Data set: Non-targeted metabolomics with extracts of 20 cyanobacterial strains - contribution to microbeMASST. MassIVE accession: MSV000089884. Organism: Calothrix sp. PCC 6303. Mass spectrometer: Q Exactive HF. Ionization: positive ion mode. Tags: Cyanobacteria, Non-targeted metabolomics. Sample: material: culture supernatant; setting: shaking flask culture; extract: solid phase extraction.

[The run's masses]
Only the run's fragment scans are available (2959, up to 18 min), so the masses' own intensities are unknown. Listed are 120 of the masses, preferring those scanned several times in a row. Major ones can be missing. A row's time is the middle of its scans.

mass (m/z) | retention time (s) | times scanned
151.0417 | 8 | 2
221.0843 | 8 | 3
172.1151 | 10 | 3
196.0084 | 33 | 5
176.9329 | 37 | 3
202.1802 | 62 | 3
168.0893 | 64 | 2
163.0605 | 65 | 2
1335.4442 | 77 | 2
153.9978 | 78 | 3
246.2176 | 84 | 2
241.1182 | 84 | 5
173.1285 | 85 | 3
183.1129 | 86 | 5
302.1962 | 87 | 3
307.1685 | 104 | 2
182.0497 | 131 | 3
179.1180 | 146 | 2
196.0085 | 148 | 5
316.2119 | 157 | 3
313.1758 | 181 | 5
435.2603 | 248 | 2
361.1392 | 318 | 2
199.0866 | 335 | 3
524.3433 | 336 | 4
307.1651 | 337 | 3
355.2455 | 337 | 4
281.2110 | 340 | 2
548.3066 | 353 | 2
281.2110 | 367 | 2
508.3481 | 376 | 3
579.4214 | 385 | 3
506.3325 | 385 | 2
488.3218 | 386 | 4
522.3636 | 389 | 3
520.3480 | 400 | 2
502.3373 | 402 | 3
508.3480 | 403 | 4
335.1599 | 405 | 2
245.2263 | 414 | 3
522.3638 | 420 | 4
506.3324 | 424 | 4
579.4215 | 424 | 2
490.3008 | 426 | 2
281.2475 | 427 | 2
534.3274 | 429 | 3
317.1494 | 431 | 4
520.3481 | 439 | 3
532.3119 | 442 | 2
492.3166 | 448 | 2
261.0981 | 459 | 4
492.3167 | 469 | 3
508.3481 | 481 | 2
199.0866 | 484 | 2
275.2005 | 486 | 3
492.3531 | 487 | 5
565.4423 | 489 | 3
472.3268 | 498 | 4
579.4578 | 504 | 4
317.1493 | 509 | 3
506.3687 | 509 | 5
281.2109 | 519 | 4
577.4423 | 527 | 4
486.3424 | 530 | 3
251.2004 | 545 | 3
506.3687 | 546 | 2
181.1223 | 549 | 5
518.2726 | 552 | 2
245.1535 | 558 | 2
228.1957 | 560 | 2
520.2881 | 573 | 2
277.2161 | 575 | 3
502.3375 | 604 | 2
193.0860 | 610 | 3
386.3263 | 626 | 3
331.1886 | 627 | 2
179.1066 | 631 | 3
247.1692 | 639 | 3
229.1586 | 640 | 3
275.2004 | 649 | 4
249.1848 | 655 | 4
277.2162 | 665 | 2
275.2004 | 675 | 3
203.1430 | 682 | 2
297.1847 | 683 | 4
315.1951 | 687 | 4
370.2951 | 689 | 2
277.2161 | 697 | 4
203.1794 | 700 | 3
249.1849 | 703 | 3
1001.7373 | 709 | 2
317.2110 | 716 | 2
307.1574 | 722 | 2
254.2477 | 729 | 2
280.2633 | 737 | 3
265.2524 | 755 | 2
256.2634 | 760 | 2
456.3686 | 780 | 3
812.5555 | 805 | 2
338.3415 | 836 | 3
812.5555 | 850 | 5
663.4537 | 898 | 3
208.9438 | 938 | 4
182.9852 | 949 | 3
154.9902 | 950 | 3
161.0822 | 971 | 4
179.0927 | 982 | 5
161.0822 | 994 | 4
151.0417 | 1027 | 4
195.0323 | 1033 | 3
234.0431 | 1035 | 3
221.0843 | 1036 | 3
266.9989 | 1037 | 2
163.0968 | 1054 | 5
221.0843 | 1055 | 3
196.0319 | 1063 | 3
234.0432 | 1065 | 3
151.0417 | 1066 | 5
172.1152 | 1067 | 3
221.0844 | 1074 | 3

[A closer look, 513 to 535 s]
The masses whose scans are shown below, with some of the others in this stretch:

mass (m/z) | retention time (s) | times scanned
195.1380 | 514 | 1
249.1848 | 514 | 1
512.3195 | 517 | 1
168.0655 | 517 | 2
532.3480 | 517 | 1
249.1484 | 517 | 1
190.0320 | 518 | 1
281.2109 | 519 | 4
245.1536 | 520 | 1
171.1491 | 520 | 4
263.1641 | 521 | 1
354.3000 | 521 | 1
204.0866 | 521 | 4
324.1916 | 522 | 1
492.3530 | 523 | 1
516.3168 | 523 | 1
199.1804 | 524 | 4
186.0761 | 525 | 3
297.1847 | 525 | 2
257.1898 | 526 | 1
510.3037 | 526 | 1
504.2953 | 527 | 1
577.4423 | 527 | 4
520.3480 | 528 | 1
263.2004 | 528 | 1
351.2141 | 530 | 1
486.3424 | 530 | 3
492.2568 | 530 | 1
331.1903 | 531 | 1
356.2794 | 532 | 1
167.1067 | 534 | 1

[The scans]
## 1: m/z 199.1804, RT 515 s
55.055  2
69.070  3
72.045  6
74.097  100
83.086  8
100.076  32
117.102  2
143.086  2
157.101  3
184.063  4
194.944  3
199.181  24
Ion C11H23N2O+, likely [M+H]+ of C11H22N2O; structure open.
Fragment ions:
- 72.045: C3H6NO+
- 74.097: C4H12N+
- 83.086: C6H11+
- 100.076: C5H10NO+ (loss of C6H13N)
- 199.181: C11H23N2O+ (precursor)
Candidates for C11H22N2O [M+H]+, with the chance of each:
- 3-cyclohexyl-1,1-diethylurea, CCN(CC)C(=O)NC1CCCCC1 0.20
- none of these 0.80

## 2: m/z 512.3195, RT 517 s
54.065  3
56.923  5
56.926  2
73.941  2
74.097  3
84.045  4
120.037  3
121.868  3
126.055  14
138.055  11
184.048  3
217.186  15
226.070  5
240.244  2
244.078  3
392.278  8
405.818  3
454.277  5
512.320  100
Fragments with one fitting formula: 138.055 C7H8NO2+, 126.055 C6H8NO2+, 84.045 C4H6NO+. Often a marker: 84.045 (glutamate or glutamine fragment); isomers are possible.

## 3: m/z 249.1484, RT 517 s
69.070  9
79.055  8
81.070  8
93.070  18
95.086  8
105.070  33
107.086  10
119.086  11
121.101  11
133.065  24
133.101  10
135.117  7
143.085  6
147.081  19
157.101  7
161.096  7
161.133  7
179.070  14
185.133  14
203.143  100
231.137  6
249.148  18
Ion C15H21O3+, likely [M+H]+ of C15H20O3; structure open. Likely class: Prenol lipids.
Fragment ions:
- 69.070: C5H9+
- 79.055: C6H7+
- 81.070: C6H9+
- 93.070: C7H9+
- 95.086: C7H11+
- 105.070: C8H9+
- 107.086: C8H11+
- 119.086: C9H11+
- 121.101: C9H13+
- 133.065: C9H9O+
- 133.101: C10H13+
- 135.117: C10H15+
- 143.085: C11H11+
- 147.081: C10H11O+
- 157.101: C12H13+ (loss of C3H8O3)
- 161.096: C11H13O+ (loss of C4H8O2)
- 161.133: C12H17+ (loss of C3H4O3)
- 179.070: C10H11O3+ (loss of C5H10)
- 185.133: C14H17+ (loss of CH2O2 + H2O)
- 203.143: C14H19O+ (loss of CH2O2)
- 249.148: C15H21O3+ (precursor)

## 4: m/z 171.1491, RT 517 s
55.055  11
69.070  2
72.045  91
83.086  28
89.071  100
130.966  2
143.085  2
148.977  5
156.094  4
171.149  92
Ion C9H19N2O+, likely [M+H]+ of C9H18N2O; structure open.
Fragment ions:
- 55.055: C4H7+
- 72.045: C3H6NO+ (loss of C6H13N)
- 83.086: C6H11+ (loss of C3H8N2O)
- 89.071: C3H9N2O+ (loss of C6H10)
- 171.149: C9H19N2O+ (precursor)
Candidates for C9H18N2O [M+H]+, with the chance of each:
- 3-Cyclohexyl-1,1-dimethylurea, CN(C)C(=O)NC1CCCCC1 0.28
- none of these 0.72

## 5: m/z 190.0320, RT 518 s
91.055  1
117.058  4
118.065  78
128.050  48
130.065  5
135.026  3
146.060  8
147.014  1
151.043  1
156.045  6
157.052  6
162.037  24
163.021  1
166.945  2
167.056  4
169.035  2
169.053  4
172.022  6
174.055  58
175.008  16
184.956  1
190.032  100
Ion C10H8NOS+, likely [M+H]+ of C10H7NOS; structure open.
Fragment ions:
- 118.065: C8H8N+ (loss of C2OS)
- 128.050: C9H6N+ (loss of CH2OS)
- 130.065: C9H8N+ (loss of COS)
- 146.060: C9H8NO+ (loss of CS)
- 156.045: C10H6NO+ (loss of H2S)
- 162.037: C9H8NS+ (loss of CO)
- 172.022: C10H6NS+ (loss of H2O)
- 175.008: C9H5NOS+•
- 190.032: C10H8NOS+ (precursor)

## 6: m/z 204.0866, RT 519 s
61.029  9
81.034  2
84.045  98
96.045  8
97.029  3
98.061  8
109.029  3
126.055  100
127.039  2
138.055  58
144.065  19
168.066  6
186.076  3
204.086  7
The ion is C8H14NO5+.
Fragment ions:
- 61.029: C2H5O2+
- 84.045: C4H6NO+
- 96.045: C5H6NO+
- 98.061: C5H8NO+
- 126.055: C6H8NO2+ (loss of C2H6O3)
- 138.055: C7H8NO2+
- 144.065: C6H10NO3+ (loss of C2H4O2)
- 168.066: C8H10NO3+ (loss of 2 H2O)
- 204.086: C8H14NO5+ (precursor)

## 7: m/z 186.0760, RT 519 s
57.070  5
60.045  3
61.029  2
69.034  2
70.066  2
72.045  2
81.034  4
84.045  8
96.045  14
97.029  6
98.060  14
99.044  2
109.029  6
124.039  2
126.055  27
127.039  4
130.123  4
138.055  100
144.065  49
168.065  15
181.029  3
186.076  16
The ion is C8H12NO4+. Likely class: Organooxygen compounds.
Fragment ions:
- 57.070: C4H9+
- 84.045: C4H6NO+
- 96.045: C5H6NO+ (loss of C3H6O3)
- 97.029: C5H5O2+ (loss of C3H7NO2)
- 98.060: C5H8NO+ (loss of C3H4O3)
- 109.029: C6H5O2+ (loss of C2H7NO2)
- 126.055: C6H8NO2+ (loss of C2H4O2)
- 138.055: C7H8NO2+ (loss of CH4O2)
- 144.065: C6H10NO3+ (loss of C2H2O)
- 168.065: C8H10NO3+ (loss of H2O)
- 186.076: C8H12NO4+ (precursor)

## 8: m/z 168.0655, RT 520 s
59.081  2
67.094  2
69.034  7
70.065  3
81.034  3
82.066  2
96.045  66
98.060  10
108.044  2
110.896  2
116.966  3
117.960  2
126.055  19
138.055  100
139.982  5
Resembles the [M+H-2H2O]+ spectrum of N-acetylglucosamine (CC(O)=NC1C(O)OC(CO)C(O)C1O, m/z 186.0761); the precursor differs by -H2O. Ion formula C8H10NO3+. Treat the relationship as a lead only.
Fragment ions:
- 69.034: C4H5O+ (loss of C4H5NO2)
- 70.065: C4H8N+ (loss of C4H2O3)
- 81.034: C5H5O+ (loss of C3H5NO2)
- 96.045: C5H6NO+ (loss of C3H4O2)
- 98.060: C5H8NO+ (loss of C3H2O2)
- 108.044: C6H6NO+ (loss of C2H4O2)
- 126.055: C6H8NO2+ (loss of C2H2O)
- 138.055: C7H8NO2+ (loss of CH2O)

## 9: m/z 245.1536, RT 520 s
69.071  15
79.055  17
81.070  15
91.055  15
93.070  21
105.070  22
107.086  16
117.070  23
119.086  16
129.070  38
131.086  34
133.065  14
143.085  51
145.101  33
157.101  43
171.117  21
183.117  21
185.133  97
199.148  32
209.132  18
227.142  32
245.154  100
The ion is C16H21O2+.
Fragment ions:
- 69.071: C5H9+
- 79.055: C6H7+
- 81.070: C6H9+
- 91.055: C7H7+
- 93.070: C7H9+
- 105.070: C8H9+
- 107.086: C8H11+
- 117.070: C9H9+
- 119.086: C9H11+
- 129.070: C10H9+
- 131.086: C10H11+
- 133.065: C9H9O+
- 143.085: C11H11+
- 145.101: C11H13+
- 157.101: C12H13+ (loss of C4H8O2)
- 171.117: C13H15+ (loss of C3H6O2)
- 183.117: C14H15+ (loss of C2H6O2)
- 185.133: C14H17+ (loss of C2H4O2)
- 199.148: C15H19+ (loss of CH2O2)
- 209.132: C16H17+ (loss of 2 H2O)
- 245.154: C16H21O2+ (precursor)

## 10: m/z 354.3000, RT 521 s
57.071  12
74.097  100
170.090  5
The ion is C21H40NO3+.
Fragment ions:
- 57.071: C4H9+
- 74.097: C4H12N+

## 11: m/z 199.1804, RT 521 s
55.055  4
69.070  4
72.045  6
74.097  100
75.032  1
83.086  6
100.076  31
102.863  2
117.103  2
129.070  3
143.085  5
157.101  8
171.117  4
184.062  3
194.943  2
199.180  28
Ion C11H23N2O+, likely [M+H]+ of C11H22N2O; structure open. Likely class: Organic carbonic acids and derivatives.
Fragment ions:
- 69.070: C5H9+
- 72.045: C3H6NO+
- 74.097: C4H12N+
- 83.086: C6H11+
- 100.076: C5H10NO+ (loss of C6H13N)
- 199.180: C11H23N2O+ (precursor)
Candidates for C11H22N2O [M+H]+, with the chance of each:
- 3-cyclohexyl-1,1-diethylurea, CCN(CC)C(=O)NC1CCCCC1 0.20
- none of these 0.80

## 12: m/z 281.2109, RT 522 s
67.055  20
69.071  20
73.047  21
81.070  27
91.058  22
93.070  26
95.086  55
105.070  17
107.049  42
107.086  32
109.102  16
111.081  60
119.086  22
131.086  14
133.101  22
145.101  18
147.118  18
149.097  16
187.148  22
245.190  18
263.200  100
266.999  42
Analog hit: FA 18:2;O3 | [M+H-2H2O]+ | delta -12.0000 | -C. Ion formula C17H29O3+. Treat the relationship as a lead only.
Fragment ions:
- 67.055: C5H7+
- 69.071: C5H9+
- 81.070: C6H9+
- 93.070: C7H9+
- 95.086: C7H11+
- 105.070: C8H9+
- 107.049: C7H7O+
- 107.086: C8H11+
- 109.102: C8H13+
- 111.081: C7H11O+
- 119.086: C9H11+
- 131.086: C10H11+
- 133.101: C10H13+
- 145.101: C11H13+
- 147.118: C11H15+
- 149.097: C10H13O+
- 245.190: C17H25O+ (loss of 2 H2O)
- 263.200: C17H27O2+ (loss of H2O)

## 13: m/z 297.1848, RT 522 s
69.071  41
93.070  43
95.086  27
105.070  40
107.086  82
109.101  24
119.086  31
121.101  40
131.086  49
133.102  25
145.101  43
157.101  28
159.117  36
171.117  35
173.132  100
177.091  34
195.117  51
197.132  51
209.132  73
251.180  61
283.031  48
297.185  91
The ion is C20H25O2+.
Fragment ions:
- 69.071: C5H9+
- 93.070: C7H9+
- 95.086: C7H11+
- 105.070: C8H9+
- 107.086: C8H11+
- 109.101: C8H13+
- 119.086: C9H11+
- 121.101: C9H13+
- 131.086: C10H11+
- 133.102: C10H13+
- 145.101: C11H13+
- 157.101: C12H13+
- 159.117: C12H15+
- 171.117: C13H15+
- 173.132: C13H17+
- 177.091: C11H13O2+
- 195.117: C15H15+
- 197.132: C15H17+
- 209.132: C16H17+ (loss of C4H8O2)
- 251.180: C19H23+ (loss of CH2O2)
- 297.185: C20H25O2+ (precursor)

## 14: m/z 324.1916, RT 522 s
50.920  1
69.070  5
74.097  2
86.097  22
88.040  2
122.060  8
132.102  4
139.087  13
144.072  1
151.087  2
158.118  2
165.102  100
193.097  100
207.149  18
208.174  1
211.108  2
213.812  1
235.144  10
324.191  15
Ion formula probably C16H26N3O4+.
Fragment ions:
- 69.070: C5H9+
- 86.097: C5H12N+
- 122.060: C7H8NO+
- 132.102: C6H14NO2+
- 139.087: C7H11N2O+
- 165.102: C9H13N2O+
- 193.097: C10H13N2O2+
- 207.149: C12H19N2O+
- 235.144: C13H19N2O2+ (loss of C3H7NO2)
- 324.191: C16H26N3O4+ (precursor)

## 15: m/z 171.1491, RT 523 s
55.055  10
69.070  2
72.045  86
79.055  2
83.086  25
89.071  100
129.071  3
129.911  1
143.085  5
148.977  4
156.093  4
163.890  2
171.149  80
Ion C9H19N2O+, likely [M+H]+ of C9H18N2O; structure open.
Fragment ions:
- 55.055: C4H7+
- 72.045: C3H6NO+ (loss of C6H13N)
- 83.086: C6H11+ (loss of C3H8N2O)
- 89.071: C3H9N2O+ (loss of C6H10)
- 171.149: C9H19N2O+ (precursor)
Candidates for C9H18N2O [M+H]+, with the chance of each:
- 3-Cyclohexyl-1,1-dimethylurea, CN(C)C(=O)NC1CCCCC1 0.28
- none of these 0.72

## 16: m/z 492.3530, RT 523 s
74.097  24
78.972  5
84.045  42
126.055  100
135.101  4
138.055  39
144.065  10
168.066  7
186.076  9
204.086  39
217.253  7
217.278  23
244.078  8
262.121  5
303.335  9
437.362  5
Fragments with one fitting formula: 168.066 C8H10NO3+, 138.055 C7H8NO2+, 126.055 C6H8NO2+, 84.045 C4H6NO+. Often a marker: 84.045 (glutamate or glutamine fragment); isomers are possible.

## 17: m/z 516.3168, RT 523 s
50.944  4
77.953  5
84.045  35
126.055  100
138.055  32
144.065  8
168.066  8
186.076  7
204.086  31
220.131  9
The ion is C26H46NO9+. Likely class: Organooxygen compounds.
Fragment ions:
- 84.045: C4H6NO+
- 126.055: C6H8NO2+
- 138.055: C7H8NO2+
- 168.066: C8H10NO3+
- 186.076: C8H12NO4+
- 204.086: C8H14NO5+

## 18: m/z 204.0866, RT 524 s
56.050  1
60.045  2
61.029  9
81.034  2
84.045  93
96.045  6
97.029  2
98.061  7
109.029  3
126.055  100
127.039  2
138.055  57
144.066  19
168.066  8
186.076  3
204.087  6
The ion is C8H14NO5+.
Fragment ions:
- 61.029: C2H5O2+
- 84.045: C4H6NO+
- 96.045: C5H6NO+
- 98.061: C5H8NO+
- 126.055: C6H8NO2+ (loss of C2H6O3)
- 138.055: C7H8NO2+
- 144.066: C6H10NO3+ (loss of C2H4O2)
- 168.066: C8H10NO3+ (loss of 2 H2O)
- 204.087: C8H14NO5+ (precursor)

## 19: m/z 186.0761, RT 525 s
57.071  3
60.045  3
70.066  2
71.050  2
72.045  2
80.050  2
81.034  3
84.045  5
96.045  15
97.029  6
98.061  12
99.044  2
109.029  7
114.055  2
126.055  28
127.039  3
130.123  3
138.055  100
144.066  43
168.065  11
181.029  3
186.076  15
The ion is C8H12NO4+. Likely class: Organooxygen compounds.
Fragment ions:
- 84.045: C4H6NO+
- 96.045: C5H6NO+ (loss of C3H6O3)
- 97.029: C5H5O2+ (loss of C3H7NO2)
- 98.061: C5H8NO+ (loss of C3H4O3)
- 109.029: C6H5O2+ (loss of C2H7NO2)
- 126.055: C6H8NO2+ (loss of C2H4O2)
- 138.055: C7H8NO2+ (loss of CH4O2)
- 144.066: C6H10NO3+ (loss of C2H2O)
- 168.065: C8H10NO3+ (loss of H2O)
- 186.076: C8H12NO4+ (precursor)

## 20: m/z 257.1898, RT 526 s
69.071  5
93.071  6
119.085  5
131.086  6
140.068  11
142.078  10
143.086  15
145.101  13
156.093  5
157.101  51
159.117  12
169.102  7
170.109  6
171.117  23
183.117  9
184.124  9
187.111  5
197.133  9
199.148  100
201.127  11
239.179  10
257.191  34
The ion is C18H25O+.
Fragment ions:
- 69.071: C5H9+
- 93.071: C7H9+
- 119.085: C9H11+
- 131.086: C10H11+
- 142.078: C11H10+•
- 143.086: C11H11+
- 145.101: C11H13+
- 157.101: C12H13+
- 159.117: C12H15+ (loss of C6H10O)
- 169.102: C13H13+ (loss of C5H12O)
- 171.117: C13H15+ (loss of C5H10O)
- 183.117: C14H15+ (loss of C4H10O)
- 187.111: C13H15O+ (loss of C5H10)
- 197.133: C15H17+ (loss of C3H8O)
- 199.148: C15H19+ (loss of C3H6O)
- 201.127: C14H17O+ (loss of C4H8)
- 239.179: C18H23+ (loss of H2O)
- 257.191: C18H25O+ (precursor)

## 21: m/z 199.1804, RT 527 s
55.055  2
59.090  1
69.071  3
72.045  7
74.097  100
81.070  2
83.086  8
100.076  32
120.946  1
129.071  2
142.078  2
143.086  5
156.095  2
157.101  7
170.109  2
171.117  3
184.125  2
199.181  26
Ion C11H23N2O+, likely [M+H]+ of C11H22N2O; structure open. Likely class: Organic carbonic acids and derivatives.
Fragment ions:
- 72.045: C3H6NO+
- 74.097: C4H12N+
- 83.086: C6H11+
- 100.076: C5H10NO+ (loss of C6H13N)
- 199.181: C11H23N2O+ (precursor)
Candidates for C11H22N2O [M+H]+, with the chance of each:
- 3-cyclohexyl-1,1-diethylurea, CCN(CC)C(=O)NC1CCCCC1 0.20
- none of these 0.80

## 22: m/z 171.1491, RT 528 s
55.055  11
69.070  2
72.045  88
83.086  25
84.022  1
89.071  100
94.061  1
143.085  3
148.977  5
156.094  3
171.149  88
Ion C9H19N2O+, likely [M+H]+ of C9H18N2O; structure open.
Fragment ions:
- 55.055: C4H7+
- 72.045: C3H6NO+ (loss of C6H13N)
- 83.086: C6H11+ (loss of C3H8N2O)
- 89.071: C3H9N2O+ (loss of C6H10)
- 171.149: C9H19N2O+ (precursor)
Candidates for C9H18N2O [M+H]+, with the chance of each:
- 3-Cyclohexyl-1,1-dimethylurea, CN(C)C(=O)NC1CCCCC1 0.28
- none of these 0.72

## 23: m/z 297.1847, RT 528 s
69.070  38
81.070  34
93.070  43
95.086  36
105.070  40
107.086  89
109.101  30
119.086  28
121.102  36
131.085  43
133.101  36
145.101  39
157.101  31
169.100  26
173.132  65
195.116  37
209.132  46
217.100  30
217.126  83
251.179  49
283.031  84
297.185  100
The ion is C20H25O2+.
Fragment ions:
- 69.070: C5H9+
- 81.070: C6H9+
- 93.070: C7H9+
- 95.086: C7H11+
- 105.070: C8H9+
- 107.086: C8H11+
- 109.101: C8H13+
- 119.086: C9H11+
- 121.102: C9H13+
- 131.085: C10H11+
- 133.101: C10H13+
- 145.101: C11H13+
- 157.101: C12H13+
- 173.132: C13H17+
- 195.116: C15H15+
- 209.132: C16H17+ (loss of C4H8O2)
- 297.185: C20H25O2+ (precursor)

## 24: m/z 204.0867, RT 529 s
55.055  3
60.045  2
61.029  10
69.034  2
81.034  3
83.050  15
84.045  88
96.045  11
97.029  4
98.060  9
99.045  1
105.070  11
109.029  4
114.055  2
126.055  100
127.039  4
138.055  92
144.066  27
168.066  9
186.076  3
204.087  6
Putatively N-acetylglucosamine (C8H15NO6, [M+H-H2O]+): CC(O)=NC1C(O)OC(CO)C(O)C1O. Belongs to Organooxygen compounds.
Fragment ions:
- 60.045: C2H6NO+
- 61.029: C2H5O2+
- 69.034: C4H5O+
- 81.034: C5H5O+
- 84.045: C4H6NO+
- 96.045: C5H6NO+
- 97.029: C5H5O2+
- 98.060: C5H8NO+
- 99.045: C5H7O2+
- 109.029: C6H5O2+
- 114.055: C5H8NO2+ (loss of C3H6O3)
- 126.055: C6H8NO2+ (loss of C2H6O3)
- 127.039: C6H7O3+ (loss of C2H7NO2)
- 138.055: C7H8NO2+
- 144.066: C6H10NO3+ (loss of C2H4O2)
- 168.066: C8H10NO3+ (loss of 2 H2O)
- 186.076: C8H12NO4+ (loss of H2O)
- 204.087: C8H14NO5+ (precursor)

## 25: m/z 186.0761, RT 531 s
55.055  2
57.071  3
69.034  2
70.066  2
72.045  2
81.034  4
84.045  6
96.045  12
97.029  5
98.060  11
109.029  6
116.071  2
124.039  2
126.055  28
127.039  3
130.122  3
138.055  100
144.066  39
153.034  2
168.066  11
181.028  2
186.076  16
The ion is C8H12NO4+. Likely class: Organooxygen compounds.
Fragment ions:
- 84.045: C4H6NO+
- 96.045: C5H6NO+ (loss of C3H6O3)
- 97.029: C5H5O2+ (loss of C3H7NO2)
- 98.060: C5H8NO+ (loss of C3H4O3)
- 109.029: C6H5O2+ (loss of C2H7NO2)
- 126.055: C6H8NO2+ (loss of C2H4O2)
- 138.055: C7H8NO2+ (loss of CH4O2)
- 144.066: C6H10NO3+ (loss of C2H2O)
- 168.066: C8H10NO3+ (loss of H2O)
- 186.076: C8H12NO4+ (precursor)

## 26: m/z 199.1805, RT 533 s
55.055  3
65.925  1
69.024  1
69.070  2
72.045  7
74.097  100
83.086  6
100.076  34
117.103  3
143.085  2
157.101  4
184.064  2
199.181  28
Ion C11H23N2O+, likely [M+H]+ of C11H22N2O; structure open. Likely class: Organic carbonic acids and derivatives.
Fragment ions:
- 72.045: C3H6NO+
- 74.097: C4H12N+
- 83.086: C6H11+
- 100.076: C5H10NO+ (loss of C6H13N)
- 199.181: C11H23N2O+ (precursor)
Candidates for C11H22N2O [M+H]+, with the chance of each:
- 3-cyclohexyl-1,1-diethylurea, CCN(CC)C(=O)NC1CCCCC1 0.20
- none of these 0.80

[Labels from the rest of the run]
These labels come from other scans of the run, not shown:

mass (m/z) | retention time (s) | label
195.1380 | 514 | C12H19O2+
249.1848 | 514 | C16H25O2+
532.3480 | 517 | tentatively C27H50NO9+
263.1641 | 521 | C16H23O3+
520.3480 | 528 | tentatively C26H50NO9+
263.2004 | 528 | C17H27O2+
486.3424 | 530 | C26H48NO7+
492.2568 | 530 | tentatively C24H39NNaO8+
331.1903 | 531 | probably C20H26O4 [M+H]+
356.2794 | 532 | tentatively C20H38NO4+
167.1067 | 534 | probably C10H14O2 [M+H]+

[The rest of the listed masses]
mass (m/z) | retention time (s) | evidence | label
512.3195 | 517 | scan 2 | no label
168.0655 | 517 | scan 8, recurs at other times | C8H10NO3+ (perhaps background, or a peak's tail)
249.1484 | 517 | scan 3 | probably C15H20O3 [M+H]+
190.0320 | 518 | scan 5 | probably C10H7NOS [M+H]+
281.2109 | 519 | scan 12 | C17H29O3+
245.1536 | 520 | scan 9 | C16H21O2+
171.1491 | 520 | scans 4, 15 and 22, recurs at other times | probably C9H18N2O [M+H]+ (perhaps background, or a peak's tail)
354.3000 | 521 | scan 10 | C21H40NO3+
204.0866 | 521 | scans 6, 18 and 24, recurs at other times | putatively N-acetylglucosamine, C8H15NO6 [M+H-H2O]+ (perhaps background, or a peak's tail)
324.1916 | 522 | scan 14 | tentatively C16H26N3O4+
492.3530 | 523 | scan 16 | no label
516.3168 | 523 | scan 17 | C26H46NO9+
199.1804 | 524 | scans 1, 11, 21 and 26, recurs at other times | probably C11H22N2O [M+H]+ (perhaps background, or a peak's tail)
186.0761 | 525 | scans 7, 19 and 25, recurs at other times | C8H12NO4+ (perhaps background, or a peak's tail)
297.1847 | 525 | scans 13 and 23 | C20H25O2+
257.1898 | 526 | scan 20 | C18H25O+
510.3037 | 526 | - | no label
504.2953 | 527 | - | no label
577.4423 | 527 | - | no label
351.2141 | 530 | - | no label